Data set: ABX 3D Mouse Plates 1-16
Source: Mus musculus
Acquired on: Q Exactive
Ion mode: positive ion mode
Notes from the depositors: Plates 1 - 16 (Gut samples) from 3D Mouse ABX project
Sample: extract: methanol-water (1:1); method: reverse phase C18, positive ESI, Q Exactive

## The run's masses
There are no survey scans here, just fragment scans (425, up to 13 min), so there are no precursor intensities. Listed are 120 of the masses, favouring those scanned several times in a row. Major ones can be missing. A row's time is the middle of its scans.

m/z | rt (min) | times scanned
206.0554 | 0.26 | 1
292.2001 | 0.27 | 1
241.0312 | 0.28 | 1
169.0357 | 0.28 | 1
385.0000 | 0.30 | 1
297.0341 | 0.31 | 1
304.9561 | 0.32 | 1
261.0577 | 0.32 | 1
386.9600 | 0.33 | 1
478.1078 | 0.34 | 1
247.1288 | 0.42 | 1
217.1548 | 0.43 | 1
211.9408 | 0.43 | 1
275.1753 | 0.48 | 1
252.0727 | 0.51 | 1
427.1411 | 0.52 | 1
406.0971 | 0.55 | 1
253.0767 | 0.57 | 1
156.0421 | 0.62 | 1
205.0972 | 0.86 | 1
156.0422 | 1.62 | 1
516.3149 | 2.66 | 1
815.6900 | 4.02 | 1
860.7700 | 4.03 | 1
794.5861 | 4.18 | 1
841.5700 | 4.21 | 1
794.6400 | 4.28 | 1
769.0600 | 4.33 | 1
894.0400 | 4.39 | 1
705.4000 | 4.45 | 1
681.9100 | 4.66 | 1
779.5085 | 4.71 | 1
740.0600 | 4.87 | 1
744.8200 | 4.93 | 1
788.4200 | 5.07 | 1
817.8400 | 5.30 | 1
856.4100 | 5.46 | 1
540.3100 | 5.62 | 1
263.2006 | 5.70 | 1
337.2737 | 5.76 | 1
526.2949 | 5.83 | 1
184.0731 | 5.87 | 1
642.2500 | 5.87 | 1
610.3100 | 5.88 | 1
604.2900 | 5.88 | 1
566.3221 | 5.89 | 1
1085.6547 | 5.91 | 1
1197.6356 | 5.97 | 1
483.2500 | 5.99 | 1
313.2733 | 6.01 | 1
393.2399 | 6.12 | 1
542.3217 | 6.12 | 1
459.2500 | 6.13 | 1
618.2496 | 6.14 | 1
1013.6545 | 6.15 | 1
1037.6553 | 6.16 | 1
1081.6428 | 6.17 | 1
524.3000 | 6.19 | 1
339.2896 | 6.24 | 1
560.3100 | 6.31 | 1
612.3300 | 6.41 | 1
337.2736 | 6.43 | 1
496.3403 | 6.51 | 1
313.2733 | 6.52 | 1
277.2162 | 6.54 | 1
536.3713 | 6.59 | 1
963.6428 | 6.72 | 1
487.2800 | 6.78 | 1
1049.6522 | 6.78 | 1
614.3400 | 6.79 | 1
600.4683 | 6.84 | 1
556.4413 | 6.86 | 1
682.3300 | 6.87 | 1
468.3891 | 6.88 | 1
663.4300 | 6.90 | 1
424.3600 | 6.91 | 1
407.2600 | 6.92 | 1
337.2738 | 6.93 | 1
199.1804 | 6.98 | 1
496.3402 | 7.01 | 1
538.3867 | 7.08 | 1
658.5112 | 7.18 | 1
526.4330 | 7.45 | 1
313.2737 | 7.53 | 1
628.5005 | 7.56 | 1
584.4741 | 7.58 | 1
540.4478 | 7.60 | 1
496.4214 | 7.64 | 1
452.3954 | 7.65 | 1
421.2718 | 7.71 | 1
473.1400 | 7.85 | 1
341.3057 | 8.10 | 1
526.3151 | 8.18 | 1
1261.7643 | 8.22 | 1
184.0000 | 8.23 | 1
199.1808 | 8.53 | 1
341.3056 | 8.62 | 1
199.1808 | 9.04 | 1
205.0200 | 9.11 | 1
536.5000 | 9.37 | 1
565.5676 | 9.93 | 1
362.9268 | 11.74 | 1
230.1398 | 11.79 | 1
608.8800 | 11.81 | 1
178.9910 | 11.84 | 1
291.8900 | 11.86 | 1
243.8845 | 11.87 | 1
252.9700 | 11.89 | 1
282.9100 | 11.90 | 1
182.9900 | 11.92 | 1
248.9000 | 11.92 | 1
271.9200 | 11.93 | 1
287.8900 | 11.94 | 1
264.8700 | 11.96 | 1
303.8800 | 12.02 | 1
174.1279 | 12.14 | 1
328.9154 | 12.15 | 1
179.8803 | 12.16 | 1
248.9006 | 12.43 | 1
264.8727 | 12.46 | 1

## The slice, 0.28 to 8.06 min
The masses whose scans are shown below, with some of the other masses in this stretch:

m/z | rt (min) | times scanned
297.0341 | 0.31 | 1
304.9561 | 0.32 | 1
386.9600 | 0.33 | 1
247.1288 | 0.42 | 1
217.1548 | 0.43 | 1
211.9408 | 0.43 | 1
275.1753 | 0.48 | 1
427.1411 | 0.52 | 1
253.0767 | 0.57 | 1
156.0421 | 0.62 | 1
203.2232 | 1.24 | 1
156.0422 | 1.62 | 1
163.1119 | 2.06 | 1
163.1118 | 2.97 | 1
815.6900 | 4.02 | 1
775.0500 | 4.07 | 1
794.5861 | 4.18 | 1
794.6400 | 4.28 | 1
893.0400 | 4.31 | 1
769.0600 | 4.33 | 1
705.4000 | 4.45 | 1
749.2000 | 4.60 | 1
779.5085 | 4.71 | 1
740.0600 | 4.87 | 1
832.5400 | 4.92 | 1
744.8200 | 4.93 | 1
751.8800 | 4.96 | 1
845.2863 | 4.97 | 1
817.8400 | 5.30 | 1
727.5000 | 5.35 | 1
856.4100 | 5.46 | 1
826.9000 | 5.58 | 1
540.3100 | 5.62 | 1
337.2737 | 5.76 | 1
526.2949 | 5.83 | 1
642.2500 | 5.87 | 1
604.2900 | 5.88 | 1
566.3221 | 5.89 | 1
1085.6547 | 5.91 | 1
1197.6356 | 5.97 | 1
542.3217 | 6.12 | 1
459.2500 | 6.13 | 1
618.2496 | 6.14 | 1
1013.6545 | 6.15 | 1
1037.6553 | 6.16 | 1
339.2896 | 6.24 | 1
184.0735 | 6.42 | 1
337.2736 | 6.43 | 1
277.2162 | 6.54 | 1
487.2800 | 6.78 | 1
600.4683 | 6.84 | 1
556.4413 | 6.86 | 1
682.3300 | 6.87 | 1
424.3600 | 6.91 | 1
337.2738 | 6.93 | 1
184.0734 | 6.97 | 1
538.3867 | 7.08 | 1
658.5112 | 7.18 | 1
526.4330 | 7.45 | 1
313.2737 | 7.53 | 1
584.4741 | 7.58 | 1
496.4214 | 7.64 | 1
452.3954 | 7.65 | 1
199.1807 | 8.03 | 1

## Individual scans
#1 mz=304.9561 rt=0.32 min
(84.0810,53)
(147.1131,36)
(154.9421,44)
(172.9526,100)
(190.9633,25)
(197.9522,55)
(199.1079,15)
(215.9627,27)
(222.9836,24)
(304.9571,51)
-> Reads as inorganic or metal-containing ion.

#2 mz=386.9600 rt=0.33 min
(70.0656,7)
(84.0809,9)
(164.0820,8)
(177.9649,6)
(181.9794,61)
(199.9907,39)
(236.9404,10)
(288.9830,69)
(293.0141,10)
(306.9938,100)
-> Candidate ion formulas, none certain: C6H10N2NaO12P2+, score 0.11. Losses from the precursor: HPO3 to 306.9938, H3PO4 to 288.9830. By mass alone: 84.0809 C5H10N+, 70.0656 C4H8N+.

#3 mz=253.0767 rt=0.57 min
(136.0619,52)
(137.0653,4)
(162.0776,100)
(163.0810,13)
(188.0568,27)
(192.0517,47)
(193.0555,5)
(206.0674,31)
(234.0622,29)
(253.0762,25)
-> Ion C9H10N5O4+, likely [M+H]+ of C9H9N5O4; structure open. Class: Carboxylic acids and derivatives. What was isolated is the M+1 isotope of that ion.

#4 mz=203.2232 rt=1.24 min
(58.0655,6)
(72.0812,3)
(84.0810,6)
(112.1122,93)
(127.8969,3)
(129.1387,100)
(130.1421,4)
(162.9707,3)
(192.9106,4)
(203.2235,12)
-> Spermine, C10H26N4, [M+H]+, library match (level 2). SMILES C(N)CCNCCCCNCCCN. Belongs to Organic nitrogen compounds / Organonitrogen compounds.
Fragment ions: 58.0655 = C3H8N+; 72.0812 = C4H10N+; 84.0810 = C5H10N+; 129.1387 = C7H17N2+ (*CCCCNCCCN); 203.2235 = precursor

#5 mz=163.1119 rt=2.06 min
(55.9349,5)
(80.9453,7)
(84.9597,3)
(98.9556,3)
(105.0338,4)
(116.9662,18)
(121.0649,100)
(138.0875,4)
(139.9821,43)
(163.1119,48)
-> Ion C11H15O+, likely [M+H]+ of C11H14O; structure open.
Possible structures for C11H14O [M+H]+ (probability): 4'-Isopropylacetophenone, CC(=O)c1ccc(C(C)C)cc1, p=0.44; none of these, p=0.56
Fragment ions: 121.0649 = C8H9O+ loss of C3H6; 163.1119 = precursor

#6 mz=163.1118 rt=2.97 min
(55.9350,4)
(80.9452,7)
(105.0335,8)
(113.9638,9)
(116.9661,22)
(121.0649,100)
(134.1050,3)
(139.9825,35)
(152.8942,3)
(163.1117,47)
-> Ion C11H15O+, likely [M+H]+ of C11H14O; structure open.
Possible structures for C11H14O [M+H]+ (probability): 4'-Isopropylacetophenone, CC(=O)c1ccc(C(C)C)cc1, p=0.44; none of these, p=0.56
Fragment ions: 105.0335 = C7H5O+ loss of C4H10; 121.0649 = C8H9O+ loss of C3H6; 163.1117 = precursor

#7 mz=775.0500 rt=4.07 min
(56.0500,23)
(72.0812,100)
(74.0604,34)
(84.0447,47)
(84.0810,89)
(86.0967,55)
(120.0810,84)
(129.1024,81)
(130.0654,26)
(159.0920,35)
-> By mass alone: 159.0920 C10H11N2+, 130.0654 C9H8N+, 129.1024 C6H13N2O+, 120.0810 C8H10N+, 86.0967 C5H12N+, 84.0810 C5H10N+, 84.0447 C4H6NO+, 74.0604 C3H8NO+, 72.0812 C4H10N+, 56.0500 C3H6N+. Possible markers: 159.0920 (tryptophan immonium), 130.0654 (indole methylene), 120.0810 (phenylalanine immonium).

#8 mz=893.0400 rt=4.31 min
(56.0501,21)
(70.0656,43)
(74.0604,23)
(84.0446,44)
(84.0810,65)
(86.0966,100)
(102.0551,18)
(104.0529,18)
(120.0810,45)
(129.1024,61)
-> By mass alone: 129.1024 C6H13N2O+, 120.0810 C8H10N+, 102.0551 C4H8NO2+, 86.0966 C5H12N+, 84.0810 C5H10N+, 84.0446 C4H6NO+, 74.0604 C3H8NO+, 70.0656 C4H8N+, 56.0501 C3H6N+. Possible markers: 120.0810 (phenylalanine immonium), 86.0966 (leucine or isoleucine immonium), 84.0810 (lysine or pipecolate immonium).

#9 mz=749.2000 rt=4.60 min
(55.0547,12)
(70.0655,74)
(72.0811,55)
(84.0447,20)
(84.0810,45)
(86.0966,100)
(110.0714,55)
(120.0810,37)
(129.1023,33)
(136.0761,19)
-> Candidate ion formulas, none certain: C28H37N4O20+, score 0.32. By mass alone: 136.0761 C8H10NO+, 129.1023 C6H13N2O+, 120.0810 C8H10N+, 110.0714 C5H8N3+, 86.0966 C5H12N+, 84.0810 C5H10N+, 84.0447 C4H6NO+, 72.0811 C4H10N+, 70.0655 C4H8N+, 55.0547 C4H7+. Possible markers: 136.0761 (tyrosine immonium), 120.0810 (phenylalanine immonium), 110.0714 (histidine immonium).

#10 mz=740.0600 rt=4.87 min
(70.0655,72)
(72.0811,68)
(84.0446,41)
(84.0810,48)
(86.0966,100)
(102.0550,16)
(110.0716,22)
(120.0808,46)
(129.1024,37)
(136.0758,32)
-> By mass alone: 136.0758 C8H10NO+, 129.1024 C6H13N2O+, 120.0808 C8H10N+, 110.0716 C5H8N3+, 102.0550 C4H8NO2+, 86.0966 C5H12N+, 84.0810 C5H10N+, 84.0446 C4H6NO+, 72.0811 C4H10N+, 70.0655 C4H8N+. Possible markers: 136.0758 (tyrosine immonium), 120.0808 (phenylalanine immonium), 110.0716 (histidine immonium).

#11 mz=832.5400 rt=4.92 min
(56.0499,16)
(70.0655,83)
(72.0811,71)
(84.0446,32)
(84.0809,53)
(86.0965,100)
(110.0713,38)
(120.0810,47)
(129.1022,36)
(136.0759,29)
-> By mass alone: 136.0759 C8H10NO+, 129.1022 C6H13N2O+, 120.0810 C8H10N+, 110.0713 C5H8N3+, 86.0965 C5H12N+, 84.0809 C5H10N+, 84.0446 C4H6NO+, 72.0811 C4H10N+, 70.0655 C4H8N+, 56.0499 C3H6N+. Possible markers: 136.0759 (tyrosine immonium), 120.0810 (phenylalanine immonium), 110.0713 (histidine immonium).

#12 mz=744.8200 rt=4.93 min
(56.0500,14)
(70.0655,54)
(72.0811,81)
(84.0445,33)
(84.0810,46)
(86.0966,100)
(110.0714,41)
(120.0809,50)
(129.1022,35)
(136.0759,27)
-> By mass alone: 136.0759 C8H10NO+, 129.1022 C6H13N2O+, 120.0809 C8H10N+, 110.0714 C5H8N3+, 86.0966 C5H12N+, 84.0810 C5H10N+, 84.0445 C4H6NO+, 72.0811 C4H10N+, 70.0655 C4H8N+, 56.0500 C3H6N+. Possible markers: 136.0759 (tyrosine immonium), 120.0809 (phenylalanine immonium), 110.0714 (histidine immonium).

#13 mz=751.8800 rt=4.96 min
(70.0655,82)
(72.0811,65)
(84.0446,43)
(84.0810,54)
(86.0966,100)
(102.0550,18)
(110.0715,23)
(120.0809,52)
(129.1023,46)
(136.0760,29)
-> By mass alone: 136.0760 C8H10NO+, 129.1023 C6H13N2O+, 120.0809 C8H10N+, 110.0715 C5H8N3+, 102.0550 C4H8NO2+, 86.0966 C5H12N+, 84.0810 C5H10N+, 84.0446 C4H6NO+, 72.0811 C4H10N+, 70.0655 C4H8N+. Possible markers: 136.0760 (tyrosine immonium), 120.0809 (phenylalanine immonium), 110.0715 (histidine immonium).

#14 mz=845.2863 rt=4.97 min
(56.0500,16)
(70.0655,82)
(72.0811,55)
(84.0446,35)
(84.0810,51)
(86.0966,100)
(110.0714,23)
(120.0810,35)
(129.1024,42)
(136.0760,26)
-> By mass alone: 136.0760 C8H10NO+, 129.1024 C6H13N2O+, 120.0810 C8H10N+, 110.0714 C5H8N3+, 86.0966 C5H12N+, 84.0810 C5H10N+, 84.0446 C4H6NO+, 72.0811 C4H10N+, 70.0655 C4H8N+, 56.0500 C3H6N+. Possible markers: 136.0760 (tyrosine immonium), 120.0810 (phenylalanine immonium), 110.0714 (histidine immonium).

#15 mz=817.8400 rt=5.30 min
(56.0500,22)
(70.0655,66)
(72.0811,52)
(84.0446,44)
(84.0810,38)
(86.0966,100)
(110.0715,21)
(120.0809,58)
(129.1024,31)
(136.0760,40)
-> By mass alone: 136.0760 C8H10NO+, 129.1024 C6H13N2O+, 120.0809 C8H10N+, 110.0715 C5H8N3+, 86.0966 C5H12N+, 84.0810 C5H10N+, 84.0446 C4H6NO+, 72.0811 C4H10N+, 70.0655 C4H8N+, 56.0500 C3H6N+. Possible markers: 136.0760 (tyrosine immonium), 120.0809 (phenylalanine immonium), 110.0715 (histidine immonium).

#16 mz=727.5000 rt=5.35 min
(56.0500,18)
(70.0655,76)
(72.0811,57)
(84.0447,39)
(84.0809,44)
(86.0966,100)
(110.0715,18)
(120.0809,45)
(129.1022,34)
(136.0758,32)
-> By mass alone: 136.0758 C8H10NO+, 129.1022 C6H13N2O+, 120.0809 C8H10N+, 110.0715 C5H8N3+, 86.0966 C5H12N+, 84.0809 C5H10N+, 84.0447 C4H6NO+, 72.0811 C4H10N+, 70.0655 C4H8N+, 56.0500 C3H6N+. Possible markers: 136.0758 (tyrosine immonium), 120.0809 (phenylalanine immonium), 110.0715 (histidine immonium).

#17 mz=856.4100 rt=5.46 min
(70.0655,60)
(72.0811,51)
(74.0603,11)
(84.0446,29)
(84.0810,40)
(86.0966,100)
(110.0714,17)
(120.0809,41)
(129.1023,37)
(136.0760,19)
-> By mass alone: 136.0760 C8H10NO+, 129.1023 C6H13N2O+, 120.0809 C8H10N+, 110.0714 C5H8N3+, 86.0966 C5H12N+, 84.0810 C5H10N+, 84.0446 C4H6NO+, 74.0603 C3H8NO+, 72.0811 C4H10N+, 70.0655 C4H8N+. Possible markers: 136.0760 (tyrosine immonium), 120.0809 (phenylalanine immonium), 110.0714 (histidine immonium).

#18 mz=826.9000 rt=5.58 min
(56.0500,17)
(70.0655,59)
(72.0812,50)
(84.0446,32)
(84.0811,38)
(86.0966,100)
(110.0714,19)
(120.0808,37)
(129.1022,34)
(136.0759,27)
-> By mass alone: 136.0759 C8H10NO+, 129.1022 C6H13N2O+, 120.0808 C8H10N+, 110.0714 C5H8N3+, 86.0966 C5H12N+, 84.0811 C5H10N+, 84.0446 C4H6NO+, 72.0812 C4H10N+, 70.0655 C4H8N+, 56.0500 C3H6N+. Possible markers: 136.0759 (tyrosine immonium), 120.0808 (phenylalanine immonium), 110.0714 (histidine immonium).

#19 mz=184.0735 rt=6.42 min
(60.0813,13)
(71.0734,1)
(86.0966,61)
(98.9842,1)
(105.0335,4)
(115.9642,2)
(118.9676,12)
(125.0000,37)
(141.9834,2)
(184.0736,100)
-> Ion formula C5H15NO4P+; adduct and structure open.
Fragment ions: 60.0813 = C3H10N+; 86.0966 = C5H12N+ loss of H3PO4; 125.0000 = C2H6O4P+ loss of C3H9N; 184.0736 = precursor

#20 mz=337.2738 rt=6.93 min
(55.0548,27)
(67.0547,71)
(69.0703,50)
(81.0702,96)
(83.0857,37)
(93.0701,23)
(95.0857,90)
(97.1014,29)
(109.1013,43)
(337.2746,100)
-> Ion formula C21H37O3+; adduct and structure open.
Fragment ions: 55.0548 = C4H7+; 67.0547 = C5H7+; 69.0703 = C5H9+; 81.0702 = C6H9+; 83.0857 = C6H11+; 93.0701 = C7H9+; 95.0857 = C7H11+; 97.1014 = C7H13+; 109.1013 = C8H13+; 337.2746 = precursor

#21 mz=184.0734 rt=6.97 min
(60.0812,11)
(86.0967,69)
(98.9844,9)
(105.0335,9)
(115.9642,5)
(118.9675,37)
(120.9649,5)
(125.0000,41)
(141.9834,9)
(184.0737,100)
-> Ion formula C5H15NO4P+; adduct and structure open. Possibly formed in the source.
Fragment ions: 60.0812 = C3H10N+; 86.0967 = C5H12N+ loss of H3PO4; 98.9844 = H4O4P+ loss of C5H11N; 125.0000 = C2H6O4P+ loss of C3H9N; 184.0737 = precursor

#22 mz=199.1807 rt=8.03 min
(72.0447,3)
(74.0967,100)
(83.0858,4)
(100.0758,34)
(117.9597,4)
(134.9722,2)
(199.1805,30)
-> Ion C11H23N2O+, likely [M+H]+ of C11H22N2O; structure open. Class: Organic carbonic acids and derivatives.
Possible structures for C11H22N2O [M+H]+ (probability): 3-cyclohexyl-1,1-diethylurea, CCN(CC)C(=O)NC1CCCCC1, p=0.20; none of these, p=0.80
Fragment ions: 74.0967 = C4H12N+; 100.0758 = C5H10NO+ loss of C6H13N; 199.1805 = precursor

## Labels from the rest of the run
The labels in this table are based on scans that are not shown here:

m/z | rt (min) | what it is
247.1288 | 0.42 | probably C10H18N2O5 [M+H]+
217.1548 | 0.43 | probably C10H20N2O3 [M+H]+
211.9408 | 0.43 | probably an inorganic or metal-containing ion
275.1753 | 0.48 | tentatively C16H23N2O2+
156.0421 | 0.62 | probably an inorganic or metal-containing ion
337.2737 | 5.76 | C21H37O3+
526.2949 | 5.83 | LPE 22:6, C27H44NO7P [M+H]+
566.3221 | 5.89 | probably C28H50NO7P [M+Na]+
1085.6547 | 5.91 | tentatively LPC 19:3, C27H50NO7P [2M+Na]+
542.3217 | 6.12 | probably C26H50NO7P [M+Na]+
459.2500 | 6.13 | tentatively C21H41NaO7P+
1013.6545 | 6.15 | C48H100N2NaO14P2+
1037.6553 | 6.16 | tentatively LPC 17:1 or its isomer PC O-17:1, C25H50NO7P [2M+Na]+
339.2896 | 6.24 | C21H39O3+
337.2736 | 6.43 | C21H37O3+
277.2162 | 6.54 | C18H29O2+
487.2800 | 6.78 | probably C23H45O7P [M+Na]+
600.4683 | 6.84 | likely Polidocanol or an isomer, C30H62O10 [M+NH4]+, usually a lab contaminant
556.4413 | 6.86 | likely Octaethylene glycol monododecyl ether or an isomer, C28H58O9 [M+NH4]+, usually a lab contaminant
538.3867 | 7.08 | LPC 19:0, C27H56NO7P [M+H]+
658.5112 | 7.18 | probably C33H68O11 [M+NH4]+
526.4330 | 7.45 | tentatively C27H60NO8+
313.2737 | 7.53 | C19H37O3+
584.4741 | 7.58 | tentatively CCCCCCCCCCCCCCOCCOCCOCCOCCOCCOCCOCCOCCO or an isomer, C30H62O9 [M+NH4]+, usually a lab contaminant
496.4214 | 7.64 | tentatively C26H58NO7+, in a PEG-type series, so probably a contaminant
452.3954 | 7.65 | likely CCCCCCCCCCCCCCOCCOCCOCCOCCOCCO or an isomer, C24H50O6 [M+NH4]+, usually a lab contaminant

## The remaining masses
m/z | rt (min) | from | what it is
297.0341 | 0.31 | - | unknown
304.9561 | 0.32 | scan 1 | probably an inorganic or metal-containing ion
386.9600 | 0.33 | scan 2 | unknown
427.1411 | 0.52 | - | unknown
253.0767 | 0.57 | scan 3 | perhaps an isotope peak of C9H10N5O4+
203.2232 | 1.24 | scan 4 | putatively Spermine, C10H26N4 [M+H]+
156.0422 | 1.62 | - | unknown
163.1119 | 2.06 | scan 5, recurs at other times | probably C11H14O [M+H]+ (perhaps background, or a peak's tail)
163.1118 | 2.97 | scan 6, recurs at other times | probably C11H14O [M+H]+ (perhaps background, or a peak's tail)
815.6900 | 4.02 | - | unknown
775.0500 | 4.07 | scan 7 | unknown
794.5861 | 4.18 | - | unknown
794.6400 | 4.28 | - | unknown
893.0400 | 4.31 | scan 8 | unknown
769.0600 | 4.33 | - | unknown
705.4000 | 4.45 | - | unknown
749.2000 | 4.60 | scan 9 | unknown
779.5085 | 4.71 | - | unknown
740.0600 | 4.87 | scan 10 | unknown
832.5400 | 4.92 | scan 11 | unknown
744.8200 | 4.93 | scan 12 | unknown
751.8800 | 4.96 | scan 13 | unknown
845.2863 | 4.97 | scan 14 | unknown
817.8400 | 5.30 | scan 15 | unknown
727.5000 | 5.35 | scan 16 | unknown
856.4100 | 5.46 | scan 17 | unknown
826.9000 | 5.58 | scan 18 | unknown
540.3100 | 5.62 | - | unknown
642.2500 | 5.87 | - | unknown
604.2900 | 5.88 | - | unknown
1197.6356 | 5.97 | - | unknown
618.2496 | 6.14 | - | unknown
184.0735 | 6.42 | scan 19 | C5H15NO4P+
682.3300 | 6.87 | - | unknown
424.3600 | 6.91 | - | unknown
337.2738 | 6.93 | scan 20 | C21H37O3+
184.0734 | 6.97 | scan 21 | C5H15NO4P+
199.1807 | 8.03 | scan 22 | probably C11H22N2O [M+H]+